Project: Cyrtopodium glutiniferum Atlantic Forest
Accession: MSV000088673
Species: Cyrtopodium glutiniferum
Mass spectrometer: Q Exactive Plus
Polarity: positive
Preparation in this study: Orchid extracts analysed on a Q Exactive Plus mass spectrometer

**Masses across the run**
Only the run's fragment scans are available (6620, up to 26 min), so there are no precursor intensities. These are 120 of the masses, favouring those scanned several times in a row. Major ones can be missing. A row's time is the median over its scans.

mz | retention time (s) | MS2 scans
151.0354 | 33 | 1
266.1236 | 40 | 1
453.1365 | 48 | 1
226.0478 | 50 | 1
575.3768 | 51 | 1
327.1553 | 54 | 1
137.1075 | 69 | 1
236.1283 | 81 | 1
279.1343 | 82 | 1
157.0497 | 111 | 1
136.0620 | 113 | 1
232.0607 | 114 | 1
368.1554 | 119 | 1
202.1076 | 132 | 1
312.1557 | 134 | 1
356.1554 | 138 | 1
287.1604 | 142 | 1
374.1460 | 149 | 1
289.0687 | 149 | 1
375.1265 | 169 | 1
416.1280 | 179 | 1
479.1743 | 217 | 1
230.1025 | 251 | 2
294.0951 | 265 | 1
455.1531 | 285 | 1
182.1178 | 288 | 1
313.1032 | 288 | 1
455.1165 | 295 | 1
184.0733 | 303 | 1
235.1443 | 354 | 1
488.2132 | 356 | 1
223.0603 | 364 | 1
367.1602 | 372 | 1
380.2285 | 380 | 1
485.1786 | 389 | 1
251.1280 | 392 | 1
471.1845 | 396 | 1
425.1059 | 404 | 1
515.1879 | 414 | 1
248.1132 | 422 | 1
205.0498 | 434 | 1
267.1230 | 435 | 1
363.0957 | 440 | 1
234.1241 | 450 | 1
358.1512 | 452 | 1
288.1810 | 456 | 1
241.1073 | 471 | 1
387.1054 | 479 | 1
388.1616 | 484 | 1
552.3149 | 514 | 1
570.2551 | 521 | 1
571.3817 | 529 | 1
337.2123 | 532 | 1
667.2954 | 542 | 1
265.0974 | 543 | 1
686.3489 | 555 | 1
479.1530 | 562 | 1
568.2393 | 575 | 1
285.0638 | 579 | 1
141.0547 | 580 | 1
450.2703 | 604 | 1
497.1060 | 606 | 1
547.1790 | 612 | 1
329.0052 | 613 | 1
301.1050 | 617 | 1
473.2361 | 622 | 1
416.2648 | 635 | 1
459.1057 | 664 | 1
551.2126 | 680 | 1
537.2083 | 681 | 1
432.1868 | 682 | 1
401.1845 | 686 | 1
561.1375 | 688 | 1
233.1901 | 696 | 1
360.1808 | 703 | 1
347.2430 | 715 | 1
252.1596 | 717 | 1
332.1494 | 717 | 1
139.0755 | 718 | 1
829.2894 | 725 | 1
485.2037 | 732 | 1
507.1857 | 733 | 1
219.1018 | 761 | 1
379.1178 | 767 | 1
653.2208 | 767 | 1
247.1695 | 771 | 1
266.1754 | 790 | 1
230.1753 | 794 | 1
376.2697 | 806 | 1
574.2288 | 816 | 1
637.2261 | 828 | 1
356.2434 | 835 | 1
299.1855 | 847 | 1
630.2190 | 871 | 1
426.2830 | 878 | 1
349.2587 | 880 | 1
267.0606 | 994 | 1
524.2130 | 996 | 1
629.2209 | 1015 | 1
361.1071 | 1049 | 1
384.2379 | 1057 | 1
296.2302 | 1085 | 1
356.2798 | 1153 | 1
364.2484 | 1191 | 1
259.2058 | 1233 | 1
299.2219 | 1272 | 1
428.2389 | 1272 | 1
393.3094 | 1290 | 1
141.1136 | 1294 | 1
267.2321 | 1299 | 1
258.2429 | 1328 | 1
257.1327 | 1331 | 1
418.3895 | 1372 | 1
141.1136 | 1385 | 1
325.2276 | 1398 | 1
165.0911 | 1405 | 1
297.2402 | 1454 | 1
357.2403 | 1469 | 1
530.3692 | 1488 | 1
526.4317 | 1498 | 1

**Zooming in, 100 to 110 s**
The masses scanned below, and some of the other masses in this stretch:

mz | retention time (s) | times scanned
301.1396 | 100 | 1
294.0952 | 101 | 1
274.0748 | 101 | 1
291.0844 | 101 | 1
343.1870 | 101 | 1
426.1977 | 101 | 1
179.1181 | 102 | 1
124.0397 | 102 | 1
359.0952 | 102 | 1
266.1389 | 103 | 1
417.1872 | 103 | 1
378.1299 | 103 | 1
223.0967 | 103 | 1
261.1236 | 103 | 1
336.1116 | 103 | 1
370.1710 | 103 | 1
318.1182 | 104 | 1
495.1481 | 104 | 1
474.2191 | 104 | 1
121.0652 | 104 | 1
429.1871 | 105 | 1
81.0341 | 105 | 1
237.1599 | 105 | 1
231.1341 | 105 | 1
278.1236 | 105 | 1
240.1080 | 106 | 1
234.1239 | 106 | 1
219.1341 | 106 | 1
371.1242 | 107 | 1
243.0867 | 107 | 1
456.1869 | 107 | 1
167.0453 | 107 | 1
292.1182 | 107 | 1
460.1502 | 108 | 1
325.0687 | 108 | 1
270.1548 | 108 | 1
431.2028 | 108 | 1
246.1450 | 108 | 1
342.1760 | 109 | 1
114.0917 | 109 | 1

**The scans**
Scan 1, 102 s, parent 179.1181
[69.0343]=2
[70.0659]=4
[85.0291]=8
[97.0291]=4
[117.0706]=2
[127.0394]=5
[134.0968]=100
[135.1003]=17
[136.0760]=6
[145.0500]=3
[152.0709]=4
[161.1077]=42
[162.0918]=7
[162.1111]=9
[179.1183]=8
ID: The ion is C10H15N2O+. Confidence 1.00.

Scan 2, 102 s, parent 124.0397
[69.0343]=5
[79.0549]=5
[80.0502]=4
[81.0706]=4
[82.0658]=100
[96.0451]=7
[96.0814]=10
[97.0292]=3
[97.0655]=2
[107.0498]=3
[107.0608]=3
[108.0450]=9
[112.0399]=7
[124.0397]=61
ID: Tentative composition C6H6NO2+. May be an in-source fragment. Some main peaks are unassigned, so the spectrum may be mixed.

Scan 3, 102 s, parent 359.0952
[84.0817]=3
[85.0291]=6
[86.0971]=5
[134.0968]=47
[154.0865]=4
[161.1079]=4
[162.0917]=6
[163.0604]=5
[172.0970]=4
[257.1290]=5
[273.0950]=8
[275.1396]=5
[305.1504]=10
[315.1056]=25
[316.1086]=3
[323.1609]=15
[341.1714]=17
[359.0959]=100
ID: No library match. Formula: undetermined. Losses from the precursor: CO2 to 315.1056, C3H2O3 to 273.0950. Small ions: 154.0865 C8H12NO2+, 134.0968 C9H12N+, 86.0971 C5H12N+, 85.0291 C4H5O2+.

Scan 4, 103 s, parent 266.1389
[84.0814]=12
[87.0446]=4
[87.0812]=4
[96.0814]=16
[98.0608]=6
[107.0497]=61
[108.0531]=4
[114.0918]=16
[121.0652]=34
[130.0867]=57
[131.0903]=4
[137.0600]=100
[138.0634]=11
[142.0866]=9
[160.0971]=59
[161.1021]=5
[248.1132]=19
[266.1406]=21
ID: The ion is C14H20NO4+. Confidence 1.00.

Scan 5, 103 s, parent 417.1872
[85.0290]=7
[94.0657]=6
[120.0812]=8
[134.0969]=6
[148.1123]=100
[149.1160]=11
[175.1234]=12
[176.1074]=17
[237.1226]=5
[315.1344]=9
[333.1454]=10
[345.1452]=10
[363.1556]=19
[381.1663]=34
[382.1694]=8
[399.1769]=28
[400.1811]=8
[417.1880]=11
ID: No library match. Tentative formulas, best first: C18H29N2O9+ 0.88. If right, neutral C18H28N2O9, [M+H]+. Losses from the precursor: H2O to 399.1769, 2 H2O to 381.1663, 3 H2O to 363.1556. Small ions: 148.1123 C10H14N+, 134.0969 C9H12N+, 120.0812 C8H10N+, 94.0657 C6H8N+, 85.0290 C4H5O2+.

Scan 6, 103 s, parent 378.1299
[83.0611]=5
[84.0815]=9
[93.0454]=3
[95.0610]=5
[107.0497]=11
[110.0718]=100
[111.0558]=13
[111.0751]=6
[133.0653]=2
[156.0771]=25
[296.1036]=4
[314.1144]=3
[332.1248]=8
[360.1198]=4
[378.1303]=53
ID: Fragment formulas: 156.0771 C6H10N3O2+, 111.0558 C5H7N2O+, 110.0718 C5H8N3+. Ion C17H20N3O7+, likely [M+H]+ of C17H19N3O7; structure open. Confidence 1.00. Likely class: Carboxylic acids and derivatives.
Ranked candidates for C17H19N3O7 [M+H]+: 0.06 O=C(CC(O)(Cc1ccc(O)cc1)C(=O)O)NC(Cc1cnc[nH]1)C(=O)O (in silico); 0.04 O=C(O)CC(O)(Cc1ccc(O)cc1)C(=O)NC(Cc1cnc[nH]1)C(=O)O (in silico); 0.90 none of these

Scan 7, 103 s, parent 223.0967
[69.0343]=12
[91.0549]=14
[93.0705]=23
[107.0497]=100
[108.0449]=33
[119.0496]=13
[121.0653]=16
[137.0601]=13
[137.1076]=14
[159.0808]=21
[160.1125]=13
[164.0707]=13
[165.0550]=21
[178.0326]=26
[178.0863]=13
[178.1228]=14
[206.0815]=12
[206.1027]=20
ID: Peaks explained: 159.0808 C11H11O+, 107.0497 C7H7O+, 93.0705 C7H9+. Ion C12H15O4+, likely [M+H]+ of C12H14O4; structure open. Confidence 0.79.

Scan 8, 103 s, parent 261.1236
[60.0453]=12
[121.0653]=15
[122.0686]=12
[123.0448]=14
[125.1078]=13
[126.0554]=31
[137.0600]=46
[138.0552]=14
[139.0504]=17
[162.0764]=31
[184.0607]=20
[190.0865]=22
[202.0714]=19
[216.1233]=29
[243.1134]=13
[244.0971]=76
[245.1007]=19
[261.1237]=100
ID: Ion C14H17N2O3+, likely [M+H]+ of C14H16N2O3; structure open. Confidence 0.84.

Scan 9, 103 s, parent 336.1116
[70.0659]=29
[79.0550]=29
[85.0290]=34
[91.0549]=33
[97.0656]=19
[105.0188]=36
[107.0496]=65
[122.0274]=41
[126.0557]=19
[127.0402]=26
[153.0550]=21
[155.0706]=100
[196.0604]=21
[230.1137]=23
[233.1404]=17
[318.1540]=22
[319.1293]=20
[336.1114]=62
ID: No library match. Tentative formulas, best first: C13H22NO7S+ 0.37. Small ions: 155.0706 C8H11O3+, 107.0496 C7H7O+, 105.0188 C3H5O4+, 91.0549 C7H7+, 85.0290 C4H5O2+. Often a marker: 91.0549 (benzyl or tropylium); isomers are possible.

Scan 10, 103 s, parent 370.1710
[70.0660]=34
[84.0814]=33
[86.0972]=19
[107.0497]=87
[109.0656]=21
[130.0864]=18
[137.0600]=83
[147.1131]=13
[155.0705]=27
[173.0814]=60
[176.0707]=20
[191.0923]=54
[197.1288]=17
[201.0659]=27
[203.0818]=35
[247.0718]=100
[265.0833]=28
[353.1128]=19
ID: The ion is C14H28NO10+. Confidence 0.99.

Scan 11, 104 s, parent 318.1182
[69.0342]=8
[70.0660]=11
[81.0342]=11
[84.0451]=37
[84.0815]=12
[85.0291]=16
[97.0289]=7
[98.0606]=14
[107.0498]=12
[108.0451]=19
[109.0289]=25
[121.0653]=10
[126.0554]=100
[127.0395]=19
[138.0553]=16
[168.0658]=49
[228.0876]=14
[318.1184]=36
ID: Fragments: 168.0658 C8H10NO3+, 127.0395 C6H7O3+, 126.0554 C6H8NO2+, 109.0289 C6H5O2+, 108.0451 C6H6NO+, 84.0451 C4H6NO+. The ion is C13H20NO8+. Confidence 0.97.

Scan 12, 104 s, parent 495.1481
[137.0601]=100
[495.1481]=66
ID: Ion C18H32KO13+, likely [M+K]+ of C18H32O13; structure open. Another ion of the same compound would help confirm this. Confidence 0.90.

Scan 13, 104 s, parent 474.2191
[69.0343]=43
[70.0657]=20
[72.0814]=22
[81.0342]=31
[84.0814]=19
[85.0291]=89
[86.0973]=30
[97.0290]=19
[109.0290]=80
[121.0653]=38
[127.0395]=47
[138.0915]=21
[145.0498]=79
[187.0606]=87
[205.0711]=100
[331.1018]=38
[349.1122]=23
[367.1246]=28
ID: Appears at about the same time as scan 12, and together they fit one molecule, C18H32O13, as [M+K]+ there and [M+NH4]+ here. That would make the ion C18H36NO13+.

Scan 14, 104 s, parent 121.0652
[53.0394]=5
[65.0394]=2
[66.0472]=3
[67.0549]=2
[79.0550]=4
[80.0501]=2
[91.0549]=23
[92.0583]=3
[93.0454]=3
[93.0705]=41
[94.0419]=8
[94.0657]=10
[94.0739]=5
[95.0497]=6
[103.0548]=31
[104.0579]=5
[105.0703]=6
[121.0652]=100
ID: The ion is C8H9O+. Confidence 1.00.

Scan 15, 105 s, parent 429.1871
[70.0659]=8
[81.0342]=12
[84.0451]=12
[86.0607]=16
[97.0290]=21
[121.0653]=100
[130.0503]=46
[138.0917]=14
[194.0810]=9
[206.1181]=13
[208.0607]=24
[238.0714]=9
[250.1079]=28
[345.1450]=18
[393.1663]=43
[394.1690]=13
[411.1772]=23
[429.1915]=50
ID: Ion C19H29N2O9+, likely [M+H]+ of C19H28N2O9; structure open. Confidence 0.98.

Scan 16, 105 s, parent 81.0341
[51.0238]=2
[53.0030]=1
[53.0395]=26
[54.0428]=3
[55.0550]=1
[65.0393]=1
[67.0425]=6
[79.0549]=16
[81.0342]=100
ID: Tentative composition C5H5O+. Confidence 0.75.

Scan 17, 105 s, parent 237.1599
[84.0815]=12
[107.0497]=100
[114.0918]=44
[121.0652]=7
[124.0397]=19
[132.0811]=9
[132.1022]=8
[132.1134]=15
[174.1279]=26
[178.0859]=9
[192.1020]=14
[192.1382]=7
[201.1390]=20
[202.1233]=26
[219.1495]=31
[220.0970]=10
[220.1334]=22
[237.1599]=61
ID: Ion C13H21N2O2+, likely [M+H]+ of C13H20N2O2; structure open. Confidence 0.84.
Ranked candidates for C13H20N2O2 [M+H]+: 0.13 NCCCCCC(=O)NCc1ccccc1O (in silico); 0.09 CC(=O)NCCCCNCc1ccccc1O; 0.07 6-amino-N-[2-(hydroxymethyl)phenyl]hexanamide, NCCCCCC(=O)Nc1ccccc1CO; 0.06 6-amino-N-[4-(hydroxymethyl)phenyl]hexanamide, NCCCCCC(=O)Nc1ccc(CO)cc1; 0.65 none of these

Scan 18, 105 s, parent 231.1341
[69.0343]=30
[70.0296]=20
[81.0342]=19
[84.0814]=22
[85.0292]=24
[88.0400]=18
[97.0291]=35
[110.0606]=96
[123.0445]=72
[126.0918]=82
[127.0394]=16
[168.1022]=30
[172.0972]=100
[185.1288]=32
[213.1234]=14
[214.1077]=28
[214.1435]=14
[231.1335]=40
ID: The ion is C10H19N2O4+. Confidence 0.98.

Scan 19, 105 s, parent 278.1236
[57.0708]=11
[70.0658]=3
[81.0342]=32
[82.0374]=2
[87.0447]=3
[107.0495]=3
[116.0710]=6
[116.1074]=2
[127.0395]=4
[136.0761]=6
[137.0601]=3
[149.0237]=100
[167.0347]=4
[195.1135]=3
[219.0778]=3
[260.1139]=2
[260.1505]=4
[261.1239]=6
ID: Fragments: 167.0347 C8H7O4+, 149.0237 C8H5O3+, 136.0761 C8H10NO+, 116.0710 C5H10NO2+, 81.0342 C5H5O+, 57.0708 C4H9+. Tentative composition C11H20NO7+. Confidence 0.76.

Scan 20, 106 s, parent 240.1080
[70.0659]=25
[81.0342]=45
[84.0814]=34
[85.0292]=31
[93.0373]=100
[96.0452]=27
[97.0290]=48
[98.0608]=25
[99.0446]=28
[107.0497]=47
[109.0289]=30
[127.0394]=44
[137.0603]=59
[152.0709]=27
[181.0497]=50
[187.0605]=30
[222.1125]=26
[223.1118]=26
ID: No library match. Formula: undetermined. Small ions: 98.0608 C5H8NO+, 96.0452 C5H6NO+, 85.0292 C4H5O2+, 81.0342 C5H5O+, 70.0659 C4H8N+. Often a marker: 70.0659 (proline immonium); isomers are possible.

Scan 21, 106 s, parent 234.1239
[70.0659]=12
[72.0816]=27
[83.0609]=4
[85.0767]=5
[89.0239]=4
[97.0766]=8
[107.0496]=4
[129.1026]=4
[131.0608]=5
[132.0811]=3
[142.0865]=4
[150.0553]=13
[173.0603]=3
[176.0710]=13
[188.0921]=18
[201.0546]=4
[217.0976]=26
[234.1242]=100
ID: Tentative composition C12H16N3O2+. Confidence 0.79.

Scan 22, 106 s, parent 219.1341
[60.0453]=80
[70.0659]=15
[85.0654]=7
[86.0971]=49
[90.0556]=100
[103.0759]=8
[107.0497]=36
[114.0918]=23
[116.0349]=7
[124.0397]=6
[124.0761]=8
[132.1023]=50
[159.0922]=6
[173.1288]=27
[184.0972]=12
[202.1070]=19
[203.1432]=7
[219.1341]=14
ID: Fragments: 90.0556 C3H8NO2+, 60.0453 C2H6NO+. [M+H]+ of C9H18N2O4; a weak lead is Serylleucine, CC(C)CC(NC(=O)C(N)CO)C(=O)O or something close to it. Confidence 0.62.
Ranked candidates for C9H18N2O4 [M+H]+: 0.10 Serylleucine, CC(C)CC(NC(=O)C(N)CO)C(=O)O; 0.10 Ser-Ile, CCC(C)C(NC(=O)C(N)CO)C(=O)O; 0.80 none of these

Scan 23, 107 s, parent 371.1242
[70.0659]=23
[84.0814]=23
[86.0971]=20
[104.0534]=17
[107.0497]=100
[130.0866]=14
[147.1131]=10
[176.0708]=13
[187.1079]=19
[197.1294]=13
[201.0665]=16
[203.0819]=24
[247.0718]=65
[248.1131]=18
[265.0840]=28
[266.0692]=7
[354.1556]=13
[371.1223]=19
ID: Tentative composition C19H19N2O6+. Confidence 0.65.

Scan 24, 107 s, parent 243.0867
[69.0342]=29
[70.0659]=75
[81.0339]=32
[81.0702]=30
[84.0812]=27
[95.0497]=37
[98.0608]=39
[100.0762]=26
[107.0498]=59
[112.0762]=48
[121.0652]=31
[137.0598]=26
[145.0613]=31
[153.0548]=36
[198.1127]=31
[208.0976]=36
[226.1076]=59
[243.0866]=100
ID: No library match. Formula: undetermined. Losses from the precursor: C6H10O5 to 81.0339. Small ions: 153.0548 C8H9O3+, 112.0762 C6H10NO+, 107.0498 C7H7O+, 98.0608 C5H8NO+, 95.0497 C6H7O+.

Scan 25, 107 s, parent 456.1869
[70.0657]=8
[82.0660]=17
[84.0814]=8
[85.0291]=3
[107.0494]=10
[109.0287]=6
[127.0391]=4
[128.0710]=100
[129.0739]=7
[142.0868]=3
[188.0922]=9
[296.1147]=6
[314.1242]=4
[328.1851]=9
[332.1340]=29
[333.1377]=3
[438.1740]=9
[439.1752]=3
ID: Assigned product ions: 188.0922 C8H14NO4+, 128.0710 C6H10NO2+, 107.0494 C7H7O+, 84.0814 C5H10N+, 82.0660 C5H8N+, 70.0657 C4H8N+. Tentative composition C21H30NO10+. Confidence 0.58.

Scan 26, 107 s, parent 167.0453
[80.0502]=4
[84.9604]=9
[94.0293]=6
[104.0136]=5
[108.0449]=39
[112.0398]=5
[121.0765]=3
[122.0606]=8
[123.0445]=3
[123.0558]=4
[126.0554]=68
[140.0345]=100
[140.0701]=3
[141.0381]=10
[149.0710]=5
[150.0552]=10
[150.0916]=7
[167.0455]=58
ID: Ion C7H7N2O3+, likely [M+H]+ of C7H6N2O3; structure open. Confidence 0.98.

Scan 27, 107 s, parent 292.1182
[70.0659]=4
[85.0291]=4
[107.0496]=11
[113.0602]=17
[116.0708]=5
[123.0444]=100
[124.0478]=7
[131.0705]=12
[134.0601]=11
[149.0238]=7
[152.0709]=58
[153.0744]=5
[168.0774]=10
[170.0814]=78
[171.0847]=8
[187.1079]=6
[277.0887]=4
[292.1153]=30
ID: Fragments: 170.0814 C8H12NO3+, 152.0709 C8H10NO2+, 123.0444 C7H7O2+, 113.0602 C6H9O2+. Tentative composition C15H18NO5+. Confidence 0.69.

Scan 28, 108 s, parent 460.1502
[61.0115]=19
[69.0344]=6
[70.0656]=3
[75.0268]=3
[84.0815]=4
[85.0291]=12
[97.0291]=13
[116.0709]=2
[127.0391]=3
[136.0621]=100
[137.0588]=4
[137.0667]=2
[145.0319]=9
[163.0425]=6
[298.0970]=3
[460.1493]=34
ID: Ion C17H26N5O8S+, likely [M+H]+ of C17H25N5O8S; structure open. Confidence 0.92. Likely class: 5'-deoxyribonucleosides.
Ranked candidates for C17H25N5O8S [M+H]+: 0.05 CSCC1OC(n2cnc3c(N)ncnc32)C(O)C1OC1OC(CO)C(O)C(O)C1O (in silico); 0.05 CSCC1OC(n2cnc3c(N)ncnc32)C(OC2OC(CO)C(O)C(O)C2O)C1O (in silico); 0.90 none of these

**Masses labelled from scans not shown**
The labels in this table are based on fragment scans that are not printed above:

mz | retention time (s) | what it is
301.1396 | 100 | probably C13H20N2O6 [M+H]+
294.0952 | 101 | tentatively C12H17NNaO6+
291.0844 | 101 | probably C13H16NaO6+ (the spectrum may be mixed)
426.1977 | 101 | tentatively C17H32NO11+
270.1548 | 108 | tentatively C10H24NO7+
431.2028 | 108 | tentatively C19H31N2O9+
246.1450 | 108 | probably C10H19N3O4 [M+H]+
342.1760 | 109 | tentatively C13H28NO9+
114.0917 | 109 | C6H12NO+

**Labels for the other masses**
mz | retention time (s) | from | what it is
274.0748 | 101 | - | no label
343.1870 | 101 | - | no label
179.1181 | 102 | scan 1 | C10H15N2O+
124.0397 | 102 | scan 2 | tentatively C6H6NO2+ (the spectrum may be mixed)
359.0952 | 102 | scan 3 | no label
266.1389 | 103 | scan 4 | C14H20NO4+
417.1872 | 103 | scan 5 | no label
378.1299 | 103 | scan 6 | probably C17H19N3O7 [M+H]+
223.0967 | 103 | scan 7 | probably C12H14O4 [M+H]+
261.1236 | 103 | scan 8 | probably C14H16N2O3 [M+H]+
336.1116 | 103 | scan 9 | no label
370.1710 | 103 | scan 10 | C14H28NO10+
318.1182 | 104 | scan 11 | C13H20NO8+
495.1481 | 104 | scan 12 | probably C18H32O13 [M+K]+
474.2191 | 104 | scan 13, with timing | probably [M+NH4]+ of the molecule that gives 495.1481 (C18H32O13)
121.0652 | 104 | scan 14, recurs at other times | C8H9O+ (perhaps background, or a peak's tail)
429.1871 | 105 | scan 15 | probably C19H28N2O9 [M+H]+
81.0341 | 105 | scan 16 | tentatively C5H5O+
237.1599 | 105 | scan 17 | probably C13H20N2O2 [M+H]+
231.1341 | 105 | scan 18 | C10H19N2O4+
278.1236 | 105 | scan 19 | tentatively C11H20NO7+
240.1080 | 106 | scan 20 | no label
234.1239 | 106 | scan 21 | tentatively C12H16N3O2+
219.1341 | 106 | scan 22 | tentatively Serylleucine or an isomer, C9H18N2O4 [M+H]+
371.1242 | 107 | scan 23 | tentatively C19H19N2O6+
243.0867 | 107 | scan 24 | no label
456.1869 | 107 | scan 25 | tentatively C21H30NO10+
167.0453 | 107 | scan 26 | probably C7H6N2O3 [M+H]+
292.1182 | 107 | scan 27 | tentatively C15H18NO5+
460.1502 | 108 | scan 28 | probably C17H25N5O8S [M+H]+
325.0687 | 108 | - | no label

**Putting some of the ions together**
- At 104 s, 2 masses probably come from one molecule, C18H32O13: 495.1481 [M+K]+ and 474.2191 [M+NH4]+.